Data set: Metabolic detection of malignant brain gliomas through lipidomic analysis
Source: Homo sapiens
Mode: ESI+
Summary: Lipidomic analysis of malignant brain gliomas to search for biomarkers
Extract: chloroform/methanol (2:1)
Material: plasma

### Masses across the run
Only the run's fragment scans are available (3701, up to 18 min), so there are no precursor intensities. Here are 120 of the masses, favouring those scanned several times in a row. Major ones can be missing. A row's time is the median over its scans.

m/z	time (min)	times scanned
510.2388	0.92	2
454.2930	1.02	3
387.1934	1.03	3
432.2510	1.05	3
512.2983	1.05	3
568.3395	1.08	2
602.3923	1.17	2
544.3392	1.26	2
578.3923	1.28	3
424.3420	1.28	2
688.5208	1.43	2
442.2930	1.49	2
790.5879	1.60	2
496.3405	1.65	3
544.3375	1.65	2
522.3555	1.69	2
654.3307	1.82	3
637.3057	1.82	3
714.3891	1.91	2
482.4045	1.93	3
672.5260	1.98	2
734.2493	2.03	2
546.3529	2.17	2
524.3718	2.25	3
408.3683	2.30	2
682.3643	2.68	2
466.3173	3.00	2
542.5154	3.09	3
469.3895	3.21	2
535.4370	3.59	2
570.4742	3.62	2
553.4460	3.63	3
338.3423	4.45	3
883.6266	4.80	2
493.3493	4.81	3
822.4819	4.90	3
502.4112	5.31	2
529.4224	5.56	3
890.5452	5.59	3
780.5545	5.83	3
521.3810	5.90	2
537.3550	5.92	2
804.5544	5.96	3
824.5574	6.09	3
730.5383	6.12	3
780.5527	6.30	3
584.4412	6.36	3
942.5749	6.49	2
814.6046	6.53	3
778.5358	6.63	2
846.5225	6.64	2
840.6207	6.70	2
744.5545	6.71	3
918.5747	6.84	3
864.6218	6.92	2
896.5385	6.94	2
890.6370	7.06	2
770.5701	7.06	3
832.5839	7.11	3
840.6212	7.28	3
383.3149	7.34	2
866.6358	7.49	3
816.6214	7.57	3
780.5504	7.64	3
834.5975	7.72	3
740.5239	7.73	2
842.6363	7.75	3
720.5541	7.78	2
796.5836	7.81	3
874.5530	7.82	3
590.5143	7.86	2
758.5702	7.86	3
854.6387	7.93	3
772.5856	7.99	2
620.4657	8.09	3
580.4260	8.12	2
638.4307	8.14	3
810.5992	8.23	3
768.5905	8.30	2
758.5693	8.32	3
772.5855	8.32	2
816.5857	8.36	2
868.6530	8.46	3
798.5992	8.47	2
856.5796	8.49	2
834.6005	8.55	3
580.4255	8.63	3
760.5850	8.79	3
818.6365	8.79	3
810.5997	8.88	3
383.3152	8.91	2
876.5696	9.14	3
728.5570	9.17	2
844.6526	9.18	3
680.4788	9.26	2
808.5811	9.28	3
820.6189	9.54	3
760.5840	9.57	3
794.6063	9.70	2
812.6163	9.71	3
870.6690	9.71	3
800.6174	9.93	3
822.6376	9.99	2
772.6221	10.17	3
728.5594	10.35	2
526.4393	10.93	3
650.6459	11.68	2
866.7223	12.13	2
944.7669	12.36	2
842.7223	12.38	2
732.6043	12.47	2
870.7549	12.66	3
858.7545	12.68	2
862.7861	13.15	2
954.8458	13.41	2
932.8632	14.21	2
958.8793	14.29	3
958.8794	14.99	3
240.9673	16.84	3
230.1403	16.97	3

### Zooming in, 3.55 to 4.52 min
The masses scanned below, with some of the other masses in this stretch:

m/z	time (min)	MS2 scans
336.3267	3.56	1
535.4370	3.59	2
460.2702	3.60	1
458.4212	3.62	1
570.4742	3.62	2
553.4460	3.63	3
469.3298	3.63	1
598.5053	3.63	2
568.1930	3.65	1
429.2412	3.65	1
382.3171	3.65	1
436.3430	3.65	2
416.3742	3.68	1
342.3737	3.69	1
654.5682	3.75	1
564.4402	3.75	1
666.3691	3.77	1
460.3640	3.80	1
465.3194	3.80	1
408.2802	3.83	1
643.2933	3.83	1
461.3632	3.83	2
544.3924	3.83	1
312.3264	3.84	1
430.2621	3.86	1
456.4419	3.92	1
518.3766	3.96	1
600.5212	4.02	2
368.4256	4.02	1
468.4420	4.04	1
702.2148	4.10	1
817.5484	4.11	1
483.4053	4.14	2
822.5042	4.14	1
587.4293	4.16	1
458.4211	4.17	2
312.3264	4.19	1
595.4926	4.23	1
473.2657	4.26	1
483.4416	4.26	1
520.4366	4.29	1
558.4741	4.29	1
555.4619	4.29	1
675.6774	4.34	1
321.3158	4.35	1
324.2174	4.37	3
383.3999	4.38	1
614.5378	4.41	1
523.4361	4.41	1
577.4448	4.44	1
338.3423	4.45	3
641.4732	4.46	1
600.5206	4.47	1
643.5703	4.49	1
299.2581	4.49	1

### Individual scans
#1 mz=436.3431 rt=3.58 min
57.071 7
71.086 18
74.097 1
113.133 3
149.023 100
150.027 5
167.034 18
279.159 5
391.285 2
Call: C26H46NO4+; most likely C26H42O4 as [M+NH4]+. No structure assigned.
Peak formulas, by exact mass: m/z 57.071 C4H9+ | m/z 71.086 C5H11+ | m/z 149.023 C8H5O3+ | m/z 167.034 C8H7O4+ | m/z 279.159 C16H23O4+
Candidates for C26H42O4 [M+NH4]+, with the chance of each: Dinonyl phthalate, CCCCCCCCCOC(=O)c1ccccc1C(=O)OCCCCCCCCC (0.11) | Octyl decyl phthalate, CCCCCCCCCCOC(=O)c1ccccc1C(=O)OCCCCCCCC (0.05) | 1-O-heptyl 2-O-undecyl benzene-1,2-dicarboxylate, CCCCCCCCCCCOC(=O)c1ccccc1C(=O)OCCCCCCC (0.04) | bis(2-ethylheptyl) benzene-1,2-dicarboxylate, CCCCCC(CC)COC(=O)c1ccccc1C(=O)OCC(CC)CCCCC (0.03) | something else (0.77)

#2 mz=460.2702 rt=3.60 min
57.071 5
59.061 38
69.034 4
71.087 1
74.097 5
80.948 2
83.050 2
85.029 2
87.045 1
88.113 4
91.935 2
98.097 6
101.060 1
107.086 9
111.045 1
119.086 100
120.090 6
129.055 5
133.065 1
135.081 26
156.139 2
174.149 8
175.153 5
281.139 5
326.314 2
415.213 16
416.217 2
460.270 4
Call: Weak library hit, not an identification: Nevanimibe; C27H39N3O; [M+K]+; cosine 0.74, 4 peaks. Losses from the precursor: C2H7N to 415.213. By mass alone: 119.086 C9H11+, 107.086 C8H11+, 98.097 C6H12N+, 74.097 C4H12N+, 59.061 C2H7N2+.

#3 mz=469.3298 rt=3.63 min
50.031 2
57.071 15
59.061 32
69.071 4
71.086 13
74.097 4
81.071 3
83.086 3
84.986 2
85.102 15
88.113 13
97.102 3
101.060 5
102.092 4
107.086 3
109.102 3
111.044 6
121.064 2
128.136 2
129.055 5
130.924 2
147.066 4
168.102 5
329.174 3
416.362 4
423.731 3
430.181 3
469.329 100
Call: Best ion formula, uncertain: C28H46NaO4+. Another ion of the same compound would help confirm this.
Peak formulas, by exact mass: m/z 57.071 C4H9+ | m/z 69.071 C5H9+ | m/z 71.086 C5H11+ | m/z 81.071 C6H9+ | m/z 83.086 C6H11+ | m/z 85.102 C6H13+ | m/z 97.102 C7H13+ | m/z 101.060 C5H9O2+ | m/z 107.086 C8H11+ | m/z 109.102 C8H13+ | m/z 111.044 C6H7O2+ | m/z 121.064 C8H9O+ | m/z 129.055 C6H9O3+ | m/z 147.066 C6H11O4+ | m/z 329.174 C18H26NaO4+ | m/z 469.329 precursor

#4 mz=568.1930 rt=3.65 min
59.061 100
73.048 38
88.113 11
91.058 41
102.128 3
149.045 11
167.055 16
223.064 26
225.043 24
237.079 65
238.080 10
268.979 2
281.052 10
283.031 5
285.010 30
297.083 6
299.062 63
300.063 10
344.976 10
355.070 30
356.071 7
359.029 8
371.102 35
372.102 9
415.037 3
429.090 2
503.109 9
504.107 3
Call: By mass alone: 88.113 C5H14N+, 59.061 C2H7N2+.

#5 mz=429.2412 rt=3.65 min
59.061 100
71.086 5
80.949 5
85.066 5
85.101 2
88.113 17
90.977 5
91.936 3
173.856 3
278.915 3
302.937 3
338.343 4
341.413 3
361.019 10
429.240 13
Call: By mass alone: 88.113 C5H14N+, 85.066 C5H9O+, 59.061 C2H7N2+.

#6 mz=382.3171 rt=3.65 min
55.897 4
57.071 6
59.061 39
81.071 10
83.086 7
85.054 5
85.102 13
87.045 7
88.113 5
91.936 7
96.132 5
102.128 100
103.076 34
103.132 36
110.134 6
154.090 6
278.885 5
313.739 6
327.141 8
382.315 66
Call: By mass alone: 103.076 C5H11O2+, 102.128 C6H16N+, 88.113 C5H14N+, 87.045 C4H7O2+, 85.102 C6H13+, 83.086 C6H11+, 81.071 C6H9+, 59.061 C2H7N2+, 57.071 C4H9+.

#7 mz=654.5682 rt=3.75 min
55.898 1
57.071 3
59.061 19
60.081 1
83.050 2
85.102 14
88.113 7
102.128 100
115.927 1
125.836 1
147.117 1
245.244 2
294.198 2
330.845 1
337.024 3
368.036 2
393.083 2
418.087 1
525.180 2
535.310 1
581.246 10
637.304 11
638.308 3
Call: By mass alone: 102.128 C6H16N+, 88.113 C5H14N+, 85.102 C6H13+, 59.061 C2H7N2+.

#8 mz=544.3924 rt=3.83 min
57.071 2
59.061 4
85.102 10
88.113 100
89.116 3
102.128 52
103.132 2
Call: Ranked ion formulas (unconfirmed): C40H50N+, score 0.34. By mass alone: 102.128 C6H16N+, 88.113 C5H14N+, 85.102 C6H13+.

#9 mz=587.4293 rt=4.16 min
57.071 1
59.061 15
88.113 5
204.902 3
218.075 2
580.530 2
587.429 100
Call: By mass alone: 88.113 C5H14N+, 59.061 C2H7N2+, 57.071 C4H9+.

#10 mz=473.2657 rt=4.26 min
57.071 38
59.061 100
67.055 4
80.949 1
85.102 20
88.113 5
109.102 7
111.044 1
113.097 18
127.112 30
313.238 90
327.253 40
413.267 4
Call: Ranked ion formulas (unconfirmed): C26H37N2O6+, score 0.20. By mass alone: 109.102 C8H13+, 88.113 C5H14N+, 85.102 C6H13+, 59.061 C2H7N2+, 57.071 C4H9+.

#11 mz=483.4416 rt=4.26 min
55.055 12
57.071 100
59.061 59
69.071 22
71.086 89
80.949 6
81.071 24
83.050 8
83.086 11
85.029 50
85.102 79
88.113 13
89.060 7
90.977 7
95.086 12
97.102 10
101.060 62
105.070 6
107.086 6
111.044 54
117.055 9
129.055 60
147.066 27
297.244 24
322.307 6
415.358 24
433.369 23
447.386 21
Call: Best ion formula, uncertain: C30H59O4+.
Peak formulas, by exact mass: m/z 55.055 C4H7+ | m/z 57.071 C4H9+ | m/z 69.071 C5H9+ | m/z 71.086 C5H11+ | m/z 81.071 C6H9+ | m/z 83.050 C5H7O+ | m/z 83.086 C6H11+ | m/z 85.029 C4H5O2+ | m/z 85.102 C6H13+ | m/z 95.086 C7H11+ | m/z 97.102 C7H13+ | m/z 101.060 C5H9O2+ | m/z 105.070 C8H9+ | m/z 107.086 C8H11+ | m/z 111.044 C6H7O2+ | m/z 117.055 C5H9O3+ | m/z 129.055 C6H9O3+ | m/z 147.066 C6H11O4+ | m/z 297.244 C18H33O3+
Candidates for C30H58O4 [M+H]+, with the chance of each: bis(10-methylundecyl) hexanedioate, CC(C)CCCCCCCCCOC(=O)CCCCC(=O)OCCCCCCCCCC(C)C (0.11) | didodecyl hexanedioate, CCCCCCCCCCCCOC(=O)CCCCC(=O)OCCCCCCCCCCCC (0.04) | something else (0.85)

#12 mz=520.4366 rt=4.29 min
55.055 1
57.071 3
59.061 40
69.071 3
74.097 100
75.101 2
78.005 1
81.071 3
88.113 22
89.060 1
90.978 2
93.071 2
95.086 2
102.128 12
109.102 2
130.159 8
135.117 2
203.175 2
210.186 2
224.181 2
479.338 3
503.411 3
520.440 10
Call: Ranked ion formulas (unconfirmed): C28H54N7O2+, score 0.10. By mass alone: 130.159 C8H20N+, 102.128 C6H16N+, 88.113 C5H14N+, 74.097 C4H12N+, 59.061 C2H7N2+.

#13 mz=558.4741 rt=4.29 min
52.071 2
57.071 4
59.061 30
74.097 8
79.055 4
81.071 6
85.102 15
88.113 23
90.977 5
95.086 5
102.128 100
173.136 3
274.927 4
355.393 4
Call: By mass alone: 102.128 C6H16N+, 88.113 C5H14N+, 85.102 C6H13+, 81.071 C6H9+, 74.097 C4H12N+, 59.061 C2H7N2+.

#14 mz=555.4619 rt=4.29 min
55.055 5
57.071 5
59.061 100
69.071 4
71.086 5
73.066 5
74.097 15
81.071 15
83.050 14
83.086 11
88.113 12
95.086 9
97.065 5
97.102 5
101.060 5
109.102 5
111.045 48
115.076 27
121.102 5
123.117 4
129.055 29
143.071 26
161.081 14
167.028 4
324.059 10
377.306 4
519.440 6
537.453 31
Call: Best ion formula, uncertain: C33H63O6+.
Peak formulas, by exact mass: m/z 55.055 C4H7+ | m/z 57.071 C4H9+ | m/z 71.086 C5H11+ | m/z 73.066 C4H9O+ | m/z 81.071 C6H9+ | m/z 83.050 C5H7O+ | m/z 83.086 C6H11+ | m/z 95.086 C7H11+ | m/z 97.065 C6H9O+ | m/z 97.102 C7H13+ | m/z 101.060 C5H9O2+ | m/z 109.102 C8H13+ | m/z 111.045 C6H7O2+ | m/z 115.076 C6H11O2+ | m/z 121.102 C9H13+ | m/z 123.117 C9H15+ | m/z 129.055 C6H9O3+ | m/z 143.071 C7H11O3+ | m/z 161.081 C7H13O4+ | m/z 519.440 C33H59O4+ loss of 2 H2O | m/z 537.453 C33H61O5+ loss of H2O

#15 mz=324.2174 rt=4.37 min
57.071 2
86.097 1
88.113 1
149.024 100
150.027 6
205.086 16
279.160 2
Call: Tentatively 2-O-(3-methylbutyl) 1-O-pentyl benzene-1,2-dicarboxylate, CCCCCOC(=O)c1ccccc1C(=O)OCCC(C)C or a related isomer (C18H26O4, [M+NH4]+).
Peak formulas, by exact mass: m/z 149.024 C8H5O3+

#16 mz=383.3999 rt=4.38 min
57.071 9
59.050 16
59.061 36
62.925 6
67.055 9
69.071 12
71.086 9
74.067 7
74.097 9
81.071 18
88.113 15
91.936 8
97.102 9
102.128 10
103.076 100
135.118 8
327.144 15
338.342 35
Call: Losses from the precursor: C2H7N to 338.342. By mass alone: 135.118 C10H15+, 103.076 C5H11O2+, 102.128 C6H16N+, 97.102 C7H13+, 88.113 C5H14N+, 81.071 C6H9+, 74.097 C4H12N+, 71.086 C5H11+, 69.071 C5H9+, 67.055 C5H7+, 59.061 C2H7N2+, 59.050 C3H7O+, 57.071 C4H9+.

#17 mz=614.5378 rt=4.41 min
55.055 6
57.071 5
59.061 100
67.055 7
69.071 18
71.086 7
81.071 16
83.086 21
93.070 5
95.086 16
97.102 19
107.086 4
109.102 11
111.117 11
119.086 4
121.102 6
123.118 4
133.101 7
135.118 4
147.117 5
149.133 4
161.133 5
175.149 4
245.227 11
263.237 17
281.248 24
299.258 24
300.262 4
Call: Best ion formula, uncertain: C36H72NO6+.
Peak formulas, by exact mass: m/z 55.055 C4H7+ | m/z 57.071 C4H9+ | m/z 67.055 C5H7+ | m/z 69.071 C5H9+ | m/z 71.086 C5H11+ | m/z 81.071 C6H9+ | m/z 83.086 C6H11+ | m/z 93.070 C7H9+ | m/z 95.086 C7H11+ | m/z 97.102 C7H13+ | m/z 107.086 C8H11+ | m/z 109.102 C8H13+ | m/z 111.117 C8H15+ | m/z 119.086 C9H11+ | m/z 121.102 C9H13+ | m/z 123.118 C9H15+ | m/z 133.101 C10H13+ | m/z 135.118 C10H15+ | m/z 147.117 C11H15+ | m/z 149.133 C11H17+ | m/z 161.133 C12H17+ | m/z 245.227 C18H29+ | m/z 263.237 C18H31O+ | m/z 281.248 C18H33O2+ | m/z 299.258 C18H35O3+

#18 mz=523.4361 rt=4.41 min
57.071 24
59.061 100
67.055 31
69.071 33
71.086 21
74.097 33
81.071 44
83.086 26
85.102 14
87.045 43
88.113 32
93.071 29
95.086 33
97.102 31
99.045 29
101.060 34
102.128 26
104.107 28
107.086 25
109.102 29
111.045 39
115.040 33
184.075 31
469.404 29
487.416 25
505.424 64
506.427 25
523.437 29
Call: Losses from the precursor: 2 H2O to 487.416, 3 H2O to 469.404. By mass alone: 115.040 C5H7O3+, 109.102 C8H13+, 107.086 C8H11+, 104.107 C5H14NO+, 102.128 C6H16N+, 101.060 C5H9O2+, 99.045 C5H7O2+, 97.102 C7H13+, 95.086 C7H11+, 93.071 C7H9+, 88.113 C5H14N+, 87.045 C4H7O2+, 85.102 C6H13+, 83.086 C6H11+, 81.071 C6H9+, 74.097 C4H12N+, 71.086 C5H11+, 69.071 C5H9+, 67.055 C5H7+, 59.061 C2H7N2+, 57.071 C4H9+. Commonly read as 104.107 (choline), though other structures fit.

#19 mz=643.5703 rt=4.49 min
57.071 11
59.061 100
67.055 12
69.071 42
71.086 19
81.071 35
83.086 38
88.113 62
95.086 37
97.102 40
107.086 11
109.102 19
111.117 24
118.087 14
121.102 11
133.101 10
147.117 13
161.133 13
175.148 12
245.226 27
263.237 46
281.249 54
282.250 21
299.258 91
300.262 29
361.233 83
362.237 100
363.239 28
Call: By mass alone: 161.133 C12H17+, 147.117 C11H15+, 133.101 C10H13+, 121.102 C9H13+, 118.087 C5H12NO2+, 111.117 C8H15+, 109.102 C8H13+, 107.086 C8H11+, 97.102 C7H13+, 95.086 C7H11+, 88.113 C5H14N+, 83.086 C6H11+, 81.071 C6H9+, 71.086 C5H11+, 69.071 C5H9+, 67.055 C5H7+, 59.061 C2H7N2+, 57.071 C4H9+.

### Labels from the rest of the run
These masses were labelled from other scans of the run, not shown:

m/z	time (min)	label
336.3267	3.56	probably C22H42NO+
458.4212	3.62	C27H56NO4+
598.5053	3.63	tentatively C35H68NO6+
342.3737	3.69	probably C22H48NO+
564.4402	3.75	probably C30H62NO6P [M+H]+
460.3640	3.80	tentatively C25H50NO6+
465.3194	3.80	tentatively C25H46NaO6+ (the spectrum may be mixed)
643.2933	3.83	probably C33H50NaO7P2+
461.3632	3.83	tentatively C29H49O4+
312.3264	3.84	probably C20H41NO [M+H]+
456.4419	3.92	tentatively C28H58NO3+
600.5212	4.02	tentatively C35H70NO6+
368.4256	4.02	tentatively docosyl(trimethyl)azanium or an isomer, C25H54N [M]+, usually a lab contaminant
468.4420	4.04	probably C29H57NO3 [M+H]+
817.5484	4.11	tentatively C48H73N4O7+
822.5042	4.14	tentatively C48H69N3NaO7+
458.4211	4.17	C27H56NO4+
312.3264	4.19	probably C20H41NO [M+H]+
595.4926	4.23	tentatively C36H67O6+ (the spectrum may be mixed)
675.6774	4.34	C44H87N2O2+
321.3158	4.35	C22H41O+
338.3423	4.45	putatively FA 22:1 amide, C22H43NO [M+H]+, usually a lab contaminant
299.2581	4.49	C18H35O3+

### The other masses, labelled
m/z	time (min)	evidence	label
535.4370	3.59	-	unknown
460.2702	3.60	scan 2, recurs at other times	unknown (perhaps background, or a peak's tail)
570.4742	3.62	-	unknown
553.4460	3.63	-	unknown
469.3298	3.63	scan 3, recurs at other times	tentatively C28H46NaO4+ (perhaps background, or a peak's tail)
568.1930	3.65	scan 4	unknown
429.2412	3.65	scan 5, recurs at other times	unknown (perhaps background, or a peak's tail)
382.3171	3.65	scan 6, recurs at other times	unknown (perhaps background, or a peak's tail)
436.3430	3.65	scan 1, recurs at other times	probably C26H42O4 [M+NH4]+ (perhaps background, or a peak's tail)
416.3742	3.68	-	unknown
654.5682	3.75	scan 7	unknown
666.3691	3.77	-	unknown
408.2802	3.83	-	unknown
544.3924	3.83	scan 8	unknown
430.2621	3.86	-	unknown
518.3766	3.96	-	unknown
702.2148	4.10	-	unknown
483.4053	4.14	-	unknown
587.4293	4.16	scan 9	unknown
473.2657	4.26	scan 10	unknown
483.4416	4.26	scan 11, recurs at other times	tentatively C30H59O4+ (perhaps background, or a peak's tail)
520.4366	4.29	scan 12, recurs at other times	unknown (perhaps background, or a peak's tail)
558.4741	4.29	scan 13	unknown
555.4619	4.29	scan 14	tentatively C33H63O6+
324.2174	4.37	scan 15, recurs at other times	tentatively 2-O-(3-methylbutyl) 1-O-pentyl benzene-1,2-dicarboxylate or an isomer, C18H26O4 [M+NH4]+, usually a lab contaminant (perhaps background, or a peak's tail)
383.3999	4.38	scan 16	unknown
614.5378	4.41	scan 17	tentatively C36H72NO6+
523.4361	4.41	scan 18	unknown
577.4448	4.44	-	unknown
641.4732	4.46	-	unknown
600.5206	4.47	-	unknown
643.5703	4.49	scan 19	unknown